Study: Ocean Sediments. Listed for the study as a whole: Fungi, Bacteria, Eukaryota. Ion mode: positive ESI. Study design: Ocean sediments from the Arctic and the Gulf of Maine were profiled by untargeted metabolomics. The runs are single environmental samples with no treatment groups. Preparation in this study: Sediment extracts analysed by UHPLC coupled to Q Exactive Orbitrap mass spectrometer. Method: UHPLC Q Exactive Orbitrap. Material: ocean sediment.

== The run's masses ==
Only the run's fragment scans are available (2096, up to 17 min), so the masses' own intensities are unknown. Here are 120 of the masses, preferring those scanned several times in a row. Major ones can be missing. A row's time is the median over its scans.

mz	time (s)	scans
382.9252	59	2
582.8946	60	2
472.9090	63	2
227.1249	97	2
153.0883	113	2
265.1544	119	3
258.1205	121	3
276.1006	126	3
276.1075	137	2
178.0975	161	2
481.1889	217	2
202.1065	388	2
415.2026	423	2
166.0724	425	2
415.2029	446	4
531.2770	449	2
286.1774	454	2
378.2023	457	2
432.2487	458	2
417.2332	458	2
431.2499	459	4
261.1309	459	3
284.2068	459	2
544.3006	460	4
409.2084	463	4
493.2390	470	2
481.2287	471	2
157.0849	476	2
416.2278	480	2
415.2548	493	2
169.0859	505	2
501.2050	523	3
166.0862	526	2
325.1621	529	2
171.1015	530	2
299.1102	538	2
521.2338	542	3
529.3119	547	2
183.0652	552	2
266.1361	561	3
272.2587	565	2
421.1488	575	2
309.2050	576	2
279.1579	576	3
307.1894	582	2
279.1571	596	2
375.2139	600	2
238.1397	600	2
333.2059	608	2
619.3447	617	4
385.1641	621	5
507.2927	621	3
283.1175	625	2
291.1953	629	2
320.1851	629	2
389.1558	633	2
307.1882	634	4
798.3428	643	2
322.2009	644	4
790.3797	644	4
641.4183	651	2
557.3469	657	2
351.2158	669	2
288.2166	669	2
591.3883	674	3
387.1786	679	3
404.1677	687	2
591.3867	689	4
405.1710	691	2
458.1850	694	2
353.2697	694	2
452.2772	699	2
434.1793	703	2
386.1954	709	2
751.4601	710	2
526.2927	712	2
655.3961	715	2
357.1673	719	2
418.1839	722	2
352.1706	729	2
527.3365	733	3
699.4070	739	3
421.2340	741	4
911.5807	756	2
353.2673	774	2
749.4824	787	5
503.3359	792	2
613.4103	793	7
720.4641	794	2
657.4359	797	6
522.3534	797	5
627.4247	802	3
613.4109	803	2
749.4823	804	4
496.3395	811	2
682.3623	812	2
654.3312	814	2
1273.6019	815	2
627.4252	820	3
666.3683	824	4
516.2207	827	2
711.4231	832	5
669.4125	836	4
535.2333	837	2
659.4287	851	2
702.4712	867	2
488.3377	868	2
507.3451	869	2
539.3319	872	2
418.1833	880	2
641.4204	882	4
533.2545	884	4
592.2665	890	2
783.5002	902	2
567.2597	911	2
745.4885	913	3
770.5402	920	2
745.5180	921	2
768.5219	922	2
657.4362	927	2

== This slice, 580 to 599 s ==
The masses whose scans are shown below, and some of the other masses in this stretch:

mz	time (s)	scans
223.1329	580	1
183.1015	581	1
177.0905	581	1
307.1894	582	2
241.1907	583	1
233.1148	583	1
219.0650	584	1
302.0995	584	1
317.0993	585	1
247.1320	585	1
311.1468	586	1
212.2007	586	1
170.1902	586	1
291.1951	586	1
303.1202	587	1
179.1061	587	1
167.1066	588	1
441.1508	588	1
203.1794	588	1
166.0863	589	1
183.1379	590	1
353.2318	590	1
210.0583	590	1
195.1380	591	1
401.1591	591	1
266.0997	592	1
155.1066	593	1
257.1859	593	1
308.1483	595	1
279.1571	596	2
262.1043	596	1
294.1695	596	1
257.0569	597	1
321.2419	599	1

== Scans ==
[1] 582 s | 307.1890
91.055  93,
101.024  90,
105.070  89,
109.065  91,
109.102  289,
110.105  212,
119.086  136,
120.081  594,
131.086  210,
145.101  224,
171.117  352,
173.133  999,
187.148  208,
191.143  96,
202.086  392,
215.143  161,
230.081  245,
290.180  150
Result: Fragments with one fitting formula: 173.133 C13H17+, 171.117 C13H15+, 145.101 C11H13+, 131.086 C10H11+, 120.081 C8H10N+, 119.086 C9H11+, 109.102 C8H13+, 109.065 C7H9O+, 105.070 C8H9+, 101.024 C4H5O3+, 91.055 C7H7+.

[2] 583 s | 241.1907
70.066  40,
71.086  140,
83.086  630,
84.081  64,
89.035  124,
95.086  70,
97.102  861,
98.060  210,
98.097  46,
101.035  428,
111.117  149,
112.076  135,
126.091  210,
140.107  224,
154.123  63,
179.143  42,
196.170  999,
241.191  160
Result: Ion C13H25N2O2+, likely [M+H]+ of C13H24N2O2; structure open. Likely class: Carboxylic acids and derivatives.
Candidates for C13H24N2O2 [M+H]+, with the chance of each: C=CCCCCCCCCCNC(=O)C(N)=O (in silico) 11%; something else 89%
Fragment ions: 71.086 C5H11+; 83.086 C6H11+; 84.081 C5H10N+; 89.035 C2H5N2O2+; 95.086 C7H11+; 97.102 C7H13+; 98.060 C5H8NO+; 98.097 C6H12N+; 101.035 C3H5N2O2+; 111.117 C8H15+; 112.076 C6H10NO+; 126.091 C7H12NO+; 140.107 C8H14NO+; 154.123 C9H16NO+ (loss of C4H9NO); 179.143 C12H19O+ (loss of CH6N2O); 196.170 C12H22NO+ (loss of CH3NO); 241.191 C13H25N2O2+ precursor

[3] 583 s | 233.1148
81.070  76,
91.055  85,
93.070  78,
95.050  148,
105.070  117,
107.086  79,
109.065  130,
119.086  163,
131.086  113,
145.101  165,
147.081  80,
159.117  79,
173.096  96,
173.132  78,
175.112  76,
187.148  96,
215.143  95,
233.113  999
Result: Fragments with one fitting formula: 119.086 C9H11+, 109.065 C7H9O+, 107.086 C8H11+, 105.070 C8H9+, 95.050 C6H7O+, 93.070 C7H9+, 91.055 C7H7+, 81.070 C6H9+. Ranked ion formulas (unconfirmed): C12H18NaO3+ 0.08.

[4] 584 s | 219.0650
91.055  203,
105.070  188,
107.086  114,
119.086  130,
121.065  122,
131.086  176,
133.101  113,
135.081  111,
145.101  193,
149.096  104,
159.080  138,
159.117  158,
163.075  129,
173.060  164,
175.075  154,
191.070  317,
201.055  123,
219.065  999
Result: Ion formula C12H11O4+; adduct and structure open.
Fragment ions: 91.055 C7H7+; 105.070 C8H9+; 119.086 C9H11+ (loss of C3O4); 121.065 C8H9O+ (loss of C4H2O3); 131.086 C10H11+ (loss of C2O4); 135.081 C9H11O+ (loss of C3O3); 163.075 C10H11O2+ (loss of C2O2); 173.060 C11H9O2+ (loss of CH2O2); 175.075 C11H11O2+ (loss of CO2); 191.070 C11H11O3+ (loss of CO); 201.055 C12H9O3+ (loss of H2O); 219.065 C12H11O4+ precursor

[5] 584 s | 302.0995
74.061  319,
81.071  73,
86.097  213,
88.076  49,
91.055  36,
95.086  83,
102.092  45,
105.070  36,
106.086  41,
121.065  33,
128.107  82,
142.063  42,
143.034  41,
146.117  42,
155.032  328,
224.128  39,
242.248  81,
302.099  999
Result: Ion C14H17NNaO5+, likely [M+Na]+ of C14H17NO5; structure open. A better scan would help confirm this.
Fragment ions: 74.061 C3H8NO+; 81.071 C6H9+; 86.097 C5H12N+; 88.076 C4H10NO+; 91.055 C7H7+; 95.086 C7H11+; 102.092 C5H12NO+; 105.070 C8H9+; 106.086 C4H12NO2+; 121.065 C8H9O+; 128.107 C7H14NO+; 142.063 C8H9NNa+; 143.034 C6H7O4+; 155.032 C5H8NaO4+; 302.099 C14H17NNaO5+ precursor

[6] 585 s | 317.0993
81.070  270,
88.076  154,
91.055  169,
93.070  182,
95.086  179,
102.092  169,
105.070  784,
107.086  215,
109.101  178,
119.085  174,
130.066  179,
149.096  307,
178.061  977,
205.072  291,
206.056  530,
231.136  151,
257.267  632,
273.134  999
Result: Fragments with one fitting formula: 149.096 C10H13O+, 130.066 C9H8N+, 119.085 C9H11+, 109.101 C8H13+, 107.086 C8H11+, 105.070 C8H9+, 102.092 C5H12NO+, 95.086 C7H11+, 93.070 C7H9+, 91.055 C7H7+, 88.076 C4H10NO+, 81.070 C6H9+.

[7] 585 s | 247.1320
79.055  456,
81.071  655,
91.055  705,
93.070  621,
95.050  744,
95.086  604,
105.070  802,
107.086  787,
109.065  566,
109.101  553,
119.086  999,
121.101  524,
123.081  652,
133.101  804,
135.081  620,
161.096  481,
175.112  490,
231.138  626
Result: Fragments with one fitting formula: 161.096 C11H13O+, 135.081 C9H11O+, 133.101 C10H13+, 123.081 C8H11O+, 121.101 C9H13+, 119.086 C9H11+, 109.101 C8H13+, 109.065 C7H9O+, 107.086 C8H11+, 105.070 C8H9+, 95.086 C7H11+, 95.050 C6H7O+, 93.070 C7H9+, 91.055 C7H7+, 81.071 C6H9+, 79.055 C6H7+.

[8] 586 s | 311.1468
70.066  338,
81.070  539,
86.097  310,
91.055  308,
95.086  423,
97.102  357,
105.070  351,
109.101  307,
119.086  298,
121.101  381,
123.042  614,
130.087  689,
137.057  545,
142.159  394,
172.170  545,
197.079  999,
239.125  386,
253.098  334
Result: Fragments with one fitting formula: 130.087 C6H12NO2+, 121.101 C9H13+, 119.086 C9H11+, 109.101 C8H13+, 105.070 C8H9+, 97.102 C7H13+, 95.086 C7H11+, 91.055 C7H7+, 86.097 C5H12N+, 81.070 C6H9+.

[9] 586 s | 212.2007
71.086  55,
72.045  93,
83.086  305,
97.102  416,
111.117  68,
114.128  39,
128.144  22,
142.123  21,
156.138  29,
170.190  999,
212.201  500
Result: Ion C13H26NO+, likely [M+H]+ of C13H25NO; structure open.
Candidates for C13H25NO [M+H]+, with the chance of each: N-undec-10-enylacetamide, C=CCCCCCCCCCNC(C)=O 45%; something else 55%
Fragment ions: 71.086 C5H11+; 72.045 C3H6NO+; 83.086 C6H11+; 97.102 C7H13+; 111.117 C8H15+; 170.190 C11H24N+ (loss of C2H2O); 212.201 C13H26NO+ precursor

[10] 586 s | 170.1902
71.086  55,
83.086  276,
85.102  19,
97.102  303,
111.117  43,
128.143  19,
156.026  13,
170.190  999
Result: Ion formula C11H24N+; adduct and structure open.
Fragment ions: 71.086 C5H11+ (loss of C6H13N); 83.086 C6H11+ (loss of C5H13N); 85.102 C6H13+ (loss of C5H11N); 97.102 C7H13+ (loss of C4H11N); 111.117 C8H15+ (loss of C3H9N); 128.143 C8H18N+ (loss of C3H6); 170.190 C11H24N+ precursor

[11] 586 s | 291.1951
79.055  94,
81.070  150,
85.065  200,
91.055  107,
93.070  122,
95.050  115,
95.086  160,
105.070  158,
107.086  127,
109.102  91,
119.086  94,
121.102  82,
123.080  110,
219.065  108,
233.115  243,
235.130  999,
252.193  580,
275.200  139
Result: Ion formula C18H27O3+; adduct and structure open. Some main peaks are unassigned, so the spectrum may be mixed.

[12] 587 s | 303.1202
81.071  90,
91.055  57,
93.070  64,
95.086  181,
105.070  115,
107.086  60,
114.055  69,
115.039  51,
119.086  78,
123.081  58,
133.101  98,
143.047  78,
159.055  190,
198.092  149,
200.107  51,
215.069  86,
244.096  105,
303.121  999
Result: Fragments with one fitting formula: 159.055 C9H7N2O+, 133.101 C10H13+, 123.081 C8H11O+, 119.086 C9H11+, 115.039 C5H7O3+, 114.055 C5H8NO2+, 107.086 C8H11+, 105.070 C8H9+, 95.086 C7H11+, 93.070 C7H9+, 91.055 C7H7+, 81.071 C6H9+.

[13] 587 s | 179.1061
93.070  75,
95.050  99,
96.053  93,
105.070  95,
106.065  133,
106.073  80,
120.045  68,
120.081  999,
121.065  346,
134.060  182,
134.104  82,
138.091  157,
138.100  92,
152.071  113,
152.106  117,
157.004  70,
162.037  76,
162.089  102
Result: Fragments with one fitting formula: 134.060 C8H8NO+, 121.065 C8H9O+, 120.081 C8H10N+, 106.065 C7H8N+, 105.070 C8H9+, 95.050 C6H7O+, 93.070 C7H9+.

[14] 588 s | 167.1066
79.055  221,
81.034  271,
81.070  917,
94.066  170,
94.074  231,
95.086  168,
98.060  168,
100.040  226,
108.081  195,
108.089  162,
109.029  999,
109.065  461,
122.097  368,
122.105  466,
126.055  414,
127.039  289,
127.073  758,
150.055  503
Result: Fragments with one fitting formula: 122.097 C8H12N+, 109.065 C7H9O+, 109.029 C6H5O2+, 108.081 C7H10N+, 98.060 C5H8NO+, 95.086 C7H11+, 94.066 C6H8N+, 81.070 C6H9+, 81.034 C5H5O+.

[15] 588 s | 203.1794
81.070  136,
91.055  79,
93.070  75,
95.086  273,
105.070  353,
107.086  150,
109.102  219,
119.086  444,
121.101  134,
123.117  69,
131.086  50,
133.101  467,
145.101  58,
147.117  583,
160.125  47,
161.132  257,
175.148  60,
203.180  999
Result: Ion formula C15H23+; adduct and structure open.
Fragment ions: 81.070 C6H9+; 91.055 C7H7+; 93.070 C7H9+; 95.086 C7H11+; 105.070 C8H9+ (loss of C7H14); 107.086 C8H11+ (loss of C7H12); 109.102 C8H13+ (loss of C7H10); 119.086 C9H11+ (loss of C6H12); 121.101 C9H13+ (loss of C6H10); 123.117 C9H15+ (loss of C6H8); 131.086 C10H11+ (loss of C5H12); 133.101 C10H13+ (loss of C5H10); 145.101 C11H13+ (loss of C4H10); 147.117 C11H15+ (loss of C4H8); 161.132 C12H17+ (loss of C3H6); 175.148 C13H19+ (loss of C2H4); 203.180 C15H23+ precursor

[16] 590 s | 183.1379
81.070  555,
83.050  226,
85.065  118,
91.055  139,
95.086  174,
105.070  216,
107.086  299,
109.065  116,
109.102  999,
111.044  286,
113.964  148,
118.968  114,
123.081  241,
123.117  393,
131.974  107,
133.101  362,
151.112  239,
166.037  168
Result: Ion C11H19O2+, likely [M+H]+ of C11H18O2; structure open.
Fragment ions: 81.070 C6H9+; 83.050 C5H7O+; 85.065 C5H9O+ (loss of C6H10O); 91.055 C7H7+; 95.086 C7H11+ (loss of C4H8O2); 105.070 C8H9+; 107.086 C8H11+ (loss of C3H8O2); 109.065 C7H9O+ (loss of C4H10O); 109.102 C8H13+ (loss of C3H6O2); 111.044 C6H7O2+ (loss of C5H12); 123.081 C8H11O+ (loss of C3H8O); 123.117 C9H15+ (loss of C2H4O2); 133.101 C10H13+; 151.112 C10H15O+ (loss of CH4O)

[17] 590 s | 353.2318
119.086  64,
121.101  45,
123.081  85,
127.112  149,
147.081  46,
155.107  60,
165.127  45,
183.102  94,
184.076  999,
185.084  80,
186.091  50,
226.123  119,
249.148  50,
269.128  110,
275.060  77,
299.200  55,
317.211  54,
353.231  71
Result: Fragments with one fitting formula: 155.107 C9H15O2+, 127.112 C8H15O+, 123.081 C8H11O+, 119.086 C9H11+.

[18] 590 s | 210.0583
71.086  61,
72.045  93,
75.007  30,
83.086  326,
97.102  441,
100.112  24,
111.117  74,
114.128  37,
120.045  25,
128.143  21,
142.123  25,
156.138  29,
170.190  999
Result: Ion formula C10H12NO2S+; adduct and structure open. A better scan would help confirm this. Some main peaks are unassigned, so the spectrum may be mixed.

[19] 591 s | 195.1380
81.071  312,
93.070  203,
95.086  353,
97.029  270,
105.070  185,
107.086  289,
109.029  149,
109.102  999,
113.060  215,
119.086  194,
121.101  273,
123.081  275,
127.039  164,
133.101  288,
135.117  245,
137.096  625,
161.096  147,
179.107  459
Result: The ion is best explained as C12H19O2+.
Fragment ions: 81.071 C6H9+; 93.070 C7H9+; 95.086 C7H11+; 97.029 C5H5O2+ (loss of C7H14); 105.070 C8H9+ (loss of C4H10O2); 107.086 C8H11+ (loss of C4H8O2); 109.029 C6H5O2+ (loss of C6H14); 109.102 C8H13+ (loss of C4H6O2); 113.060 C6H9O2+ (loss of C6H10); 119.086 C9H11+ (loss of C3H8O2); 121.101 C9H13+ (loss of C3H6O2); 123.081 C8H11O+ (loss of C4H8O); 133.101 C10H13+ (loss of C2H6O2); 135.117 C10H15+ (loss of C2H4O2); 137.096 C9H13O+ (loss of C3H6O); 161.096 C11H13O+; 179.107 C11H15O2+ (loss of CH4)

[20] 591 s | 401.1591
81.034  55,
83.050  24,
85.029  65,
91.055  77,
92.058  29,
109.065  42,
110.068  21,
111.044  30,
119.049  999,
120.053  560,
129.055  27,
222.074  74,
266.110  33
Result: Ion C22H25O7+, likely [M+H]+ of C22H24O7; structure open.
Fragment ions: 81.034 C5H5O+; 85.029 C4H5O2+; 91.055 C7H7+; 109.065 C7H9O+; 119.049 C8H7O+

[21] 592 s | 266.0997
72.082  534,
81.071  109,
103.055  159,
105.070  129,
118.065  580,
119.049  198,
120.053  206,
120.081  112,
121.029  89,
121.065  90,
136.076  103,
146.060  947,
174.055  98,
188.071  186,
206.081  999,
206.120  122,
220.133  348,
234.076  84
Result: Fragments with one fitting formula: 136.076 C8H10NO+, 121.065 C8H9O+, 120.081 C8H10N+, 105.070 C8H9+, 103.055 C8H7+.

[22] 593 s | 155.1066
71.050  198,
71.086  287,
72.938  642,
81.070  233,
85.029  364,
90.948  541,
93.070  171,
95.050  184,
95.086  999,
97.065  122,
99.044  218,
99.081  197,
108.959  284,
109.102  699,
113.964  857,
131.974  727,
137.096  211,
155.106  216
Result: Ion C9H15O2+, likely [M+H]+ of C9H14O2; structure open.
Candidates for C9H14O2 [M+H]+, with the chance of each: 4-Oxo-2-nonenal, CCCCCC(=O)C=CC=O 10%; 5-pentyl-3H-furan-2-one, CCCCCC1=CCC(=O)O1 10%; 2-propan-2-ylcyclohexane-1,4-dione, CC(C)C1CC(=O)CCC1=O 3%; something else 77%
Fragment ions: 71.050 C4H7O+ (loss of C5H8O); 71.086 C5H11+ (loss of C4H4O2); 81.070 C6H9+ (loss of C3H6O2); 85.029 C4H5O2+ (loss of C5H10); 93.070 C7H9+ (loss of C2H6O2); 95.050 C6H7O+ (loss of C3H8O); 95.086 C7H11+ (loss of C2H4O2); 97.065 C6H9O+ (loss of C3H6O); 99.044 C5H7O2+ (loss of C4H8); 99.081 C6H11O+ (loss of C3H4O); 109.102 C8H13+ (loss of CH2O2); 137.096 C9H13O+ (loss of H2O); 155.106 C9H15O2+ precursor

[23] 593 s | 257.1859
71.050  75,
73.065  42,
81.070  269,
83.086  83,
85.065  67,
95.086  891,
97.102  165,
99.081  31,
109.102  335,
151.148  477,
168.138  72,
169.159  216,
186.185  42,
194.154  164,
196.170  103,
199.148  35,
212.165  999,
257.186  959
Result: Ion C13H25N2O3+, likely [M+H]+ of C13H24N2O3; structure open. Likely class: Carboxylic acids and derivatives.
Fragment ions: 71.050 C4H7O+; 73.065 C4H9O+; 81.070 C6H9+; 83.086 C6H11+; 85.065 C5H9O+; 95.086 C7H11+; 97.102 C7H13+; 109.102 C8H13+; 151.148 C11H19+; 168.138 C10H18NO+ (loss of C3H7NO2); 169.159 C11H21O+ (loss of C2H4N2O2); 186.185 C11H24NO+ (loss of C2HNO2); 194.154 C12H20NO+ (loss of CH5NO2); 196.170 C12H22NO+ (loss of CH3NO2); 212.165 C12H22NO2+ (loss of CH3NO); 257.186 C13H25N2O3+ precursor

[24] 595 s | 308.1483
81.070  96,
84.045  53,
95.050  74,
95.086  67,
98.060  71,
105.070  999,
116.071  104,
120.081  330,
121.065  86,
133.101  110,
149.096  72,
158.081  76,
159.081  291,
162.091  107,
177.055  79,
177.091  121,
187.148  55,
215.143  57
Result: Losses from the precursor: C6H10O4 to 162.091, C8H13NO5 to 105.070. Fragments with one fitting formula: 158.081 C7H12NO3+, 149.096 C10H13O+, 133.101 C10H13+, 121.065 C8H9O+, 120.081 C8H10N+, 116.071 C5H10NO2+, 105.070 C8H9+, 98.060 C5H8NO+, 95.086 C7H11+, 95.050 C6H7O+, 84.045 C4H6NO+, 81.070 C6H9+. Ranked ion formulas (unconfirmed): C16H22NO5+ 0.38.

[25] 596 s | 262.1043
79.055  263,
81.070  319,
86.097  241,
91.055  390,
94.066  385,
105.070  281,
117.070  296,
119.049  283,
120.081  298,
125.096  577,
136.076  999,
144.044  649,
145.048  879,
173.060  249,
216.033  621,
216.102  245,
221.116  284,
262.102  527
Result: Fragments with one fitting formula: 136.076 C8H10NO+, 125.096 C8H13O+, 120.081 C8H10N+, 117.070 C9H9+, 105.070 C8H9+, 91.055 C7H7+, 86.097 C5H12N+, 81.070 C6H9+, 79.055 C6H7+.

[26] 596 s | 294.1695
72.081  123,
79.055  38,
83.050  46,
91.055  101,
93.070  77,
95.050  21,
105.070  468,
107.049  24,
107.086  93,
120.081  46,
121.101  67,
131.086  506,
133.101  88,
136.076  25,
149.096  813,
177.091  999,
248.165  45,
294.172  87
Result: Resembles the [M+H]+ spectrum of C-7-methyl substituted CFA-Ile (CCC(C)C(NC(=O)C1=CC(C)CC2C(=O)CCC12)C(=O)O, m/z 308.1856); the precursor differs by -CH2. Ion C16H24NO4+, neutral C16H23NO4. Most simply one CH2 fewer (demethylated form or lower homolog), position undetermined.
Fragment ions: 72.081 C4H10N+; 79.055 C6H7+; 83.050 C5H7O+; 91.055 C7H7+; 93.070 C7H9+; 95.050 C6H7O+; 105.070 C8H9+; 107.049 C7H7O+; 107.086 C8H11+; 121.101 C9H13+; 131.086 C10H11+; 133.101 C10H13+; 149.096 C10H13O+; 177.091 C11H13O2+; 248.165 C15H22NO2+ (loss of CH2O2); 294.172 C16H24NO4+ precursor

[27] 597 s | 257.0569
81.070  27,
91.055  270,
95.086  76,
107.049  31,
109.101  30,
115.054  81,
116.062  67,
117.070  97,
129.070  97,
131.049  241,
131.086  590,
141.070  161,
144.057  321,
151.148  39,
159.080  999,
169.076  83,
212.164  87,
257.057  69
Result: Ion formula probably C11H14O5P+.
Fragment ions: 91.055 C7H7+; 95.086 C7H11+; 115.054 C9H7+; 117.070 C9H9+; 129.070 C10H9+; 131.049 C9H7O+; 131.086 C10H11+; 141.070 C11H9+; 144.057 C10H8O+•; 159.080 C11H11O+ (loss of H3PO4); 257.057 C11H14O5P+ precursor

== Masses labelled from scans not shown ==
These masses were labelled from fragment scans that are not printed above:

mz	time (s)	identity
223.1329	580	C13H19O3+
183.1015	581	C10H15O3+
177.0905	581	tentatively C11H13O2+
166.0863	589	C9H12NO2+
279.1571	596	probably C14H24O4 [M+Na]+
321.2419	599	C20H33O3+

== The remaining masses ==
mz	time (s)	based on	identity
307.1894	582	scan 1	unassigned
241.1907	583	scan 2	probably C13H24N2O2 [M+H]+
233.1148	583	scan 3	unassigned
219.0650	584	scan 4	C12H11O4+
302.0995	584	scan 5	probably C14H17NO5 [M+Na]+
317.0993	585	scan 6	unassigned
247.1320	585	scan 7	unassigned
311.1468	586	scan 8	unassigned
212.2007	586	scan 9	probably C13H25NO [M+H]+
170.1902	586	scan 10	C11H24N+
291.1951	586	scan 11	probably C18H27O3+ (the spectrum may be mixed)
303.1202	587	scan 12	unassigned
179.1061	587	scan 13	unassigned
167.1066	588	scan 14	unassigned
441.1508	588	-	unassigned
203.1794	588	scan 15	C15H23+
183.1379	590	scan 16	probably C11H18O2 [M+H]+
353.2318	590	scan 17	unassigned
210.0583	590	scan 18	probably C10H12NO2S+ (the spectrum may be mixed)
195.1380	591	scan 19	C12H19O2+
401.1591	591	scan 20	probably C22H24O7 [M+H]+
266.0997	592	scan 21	unassigned
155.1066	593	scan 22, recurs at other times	probably C9H14O2 [M+H]+ (perhaps background, or a peak's tail)
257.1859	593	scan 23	probably C13H24N2O3 [M+H]+
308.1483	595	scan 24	unassigned
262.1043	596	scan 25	unassigned
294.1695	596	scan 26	probably C16H23NO4 [M+H]+
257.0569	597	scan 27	tentatively C11H14O5P+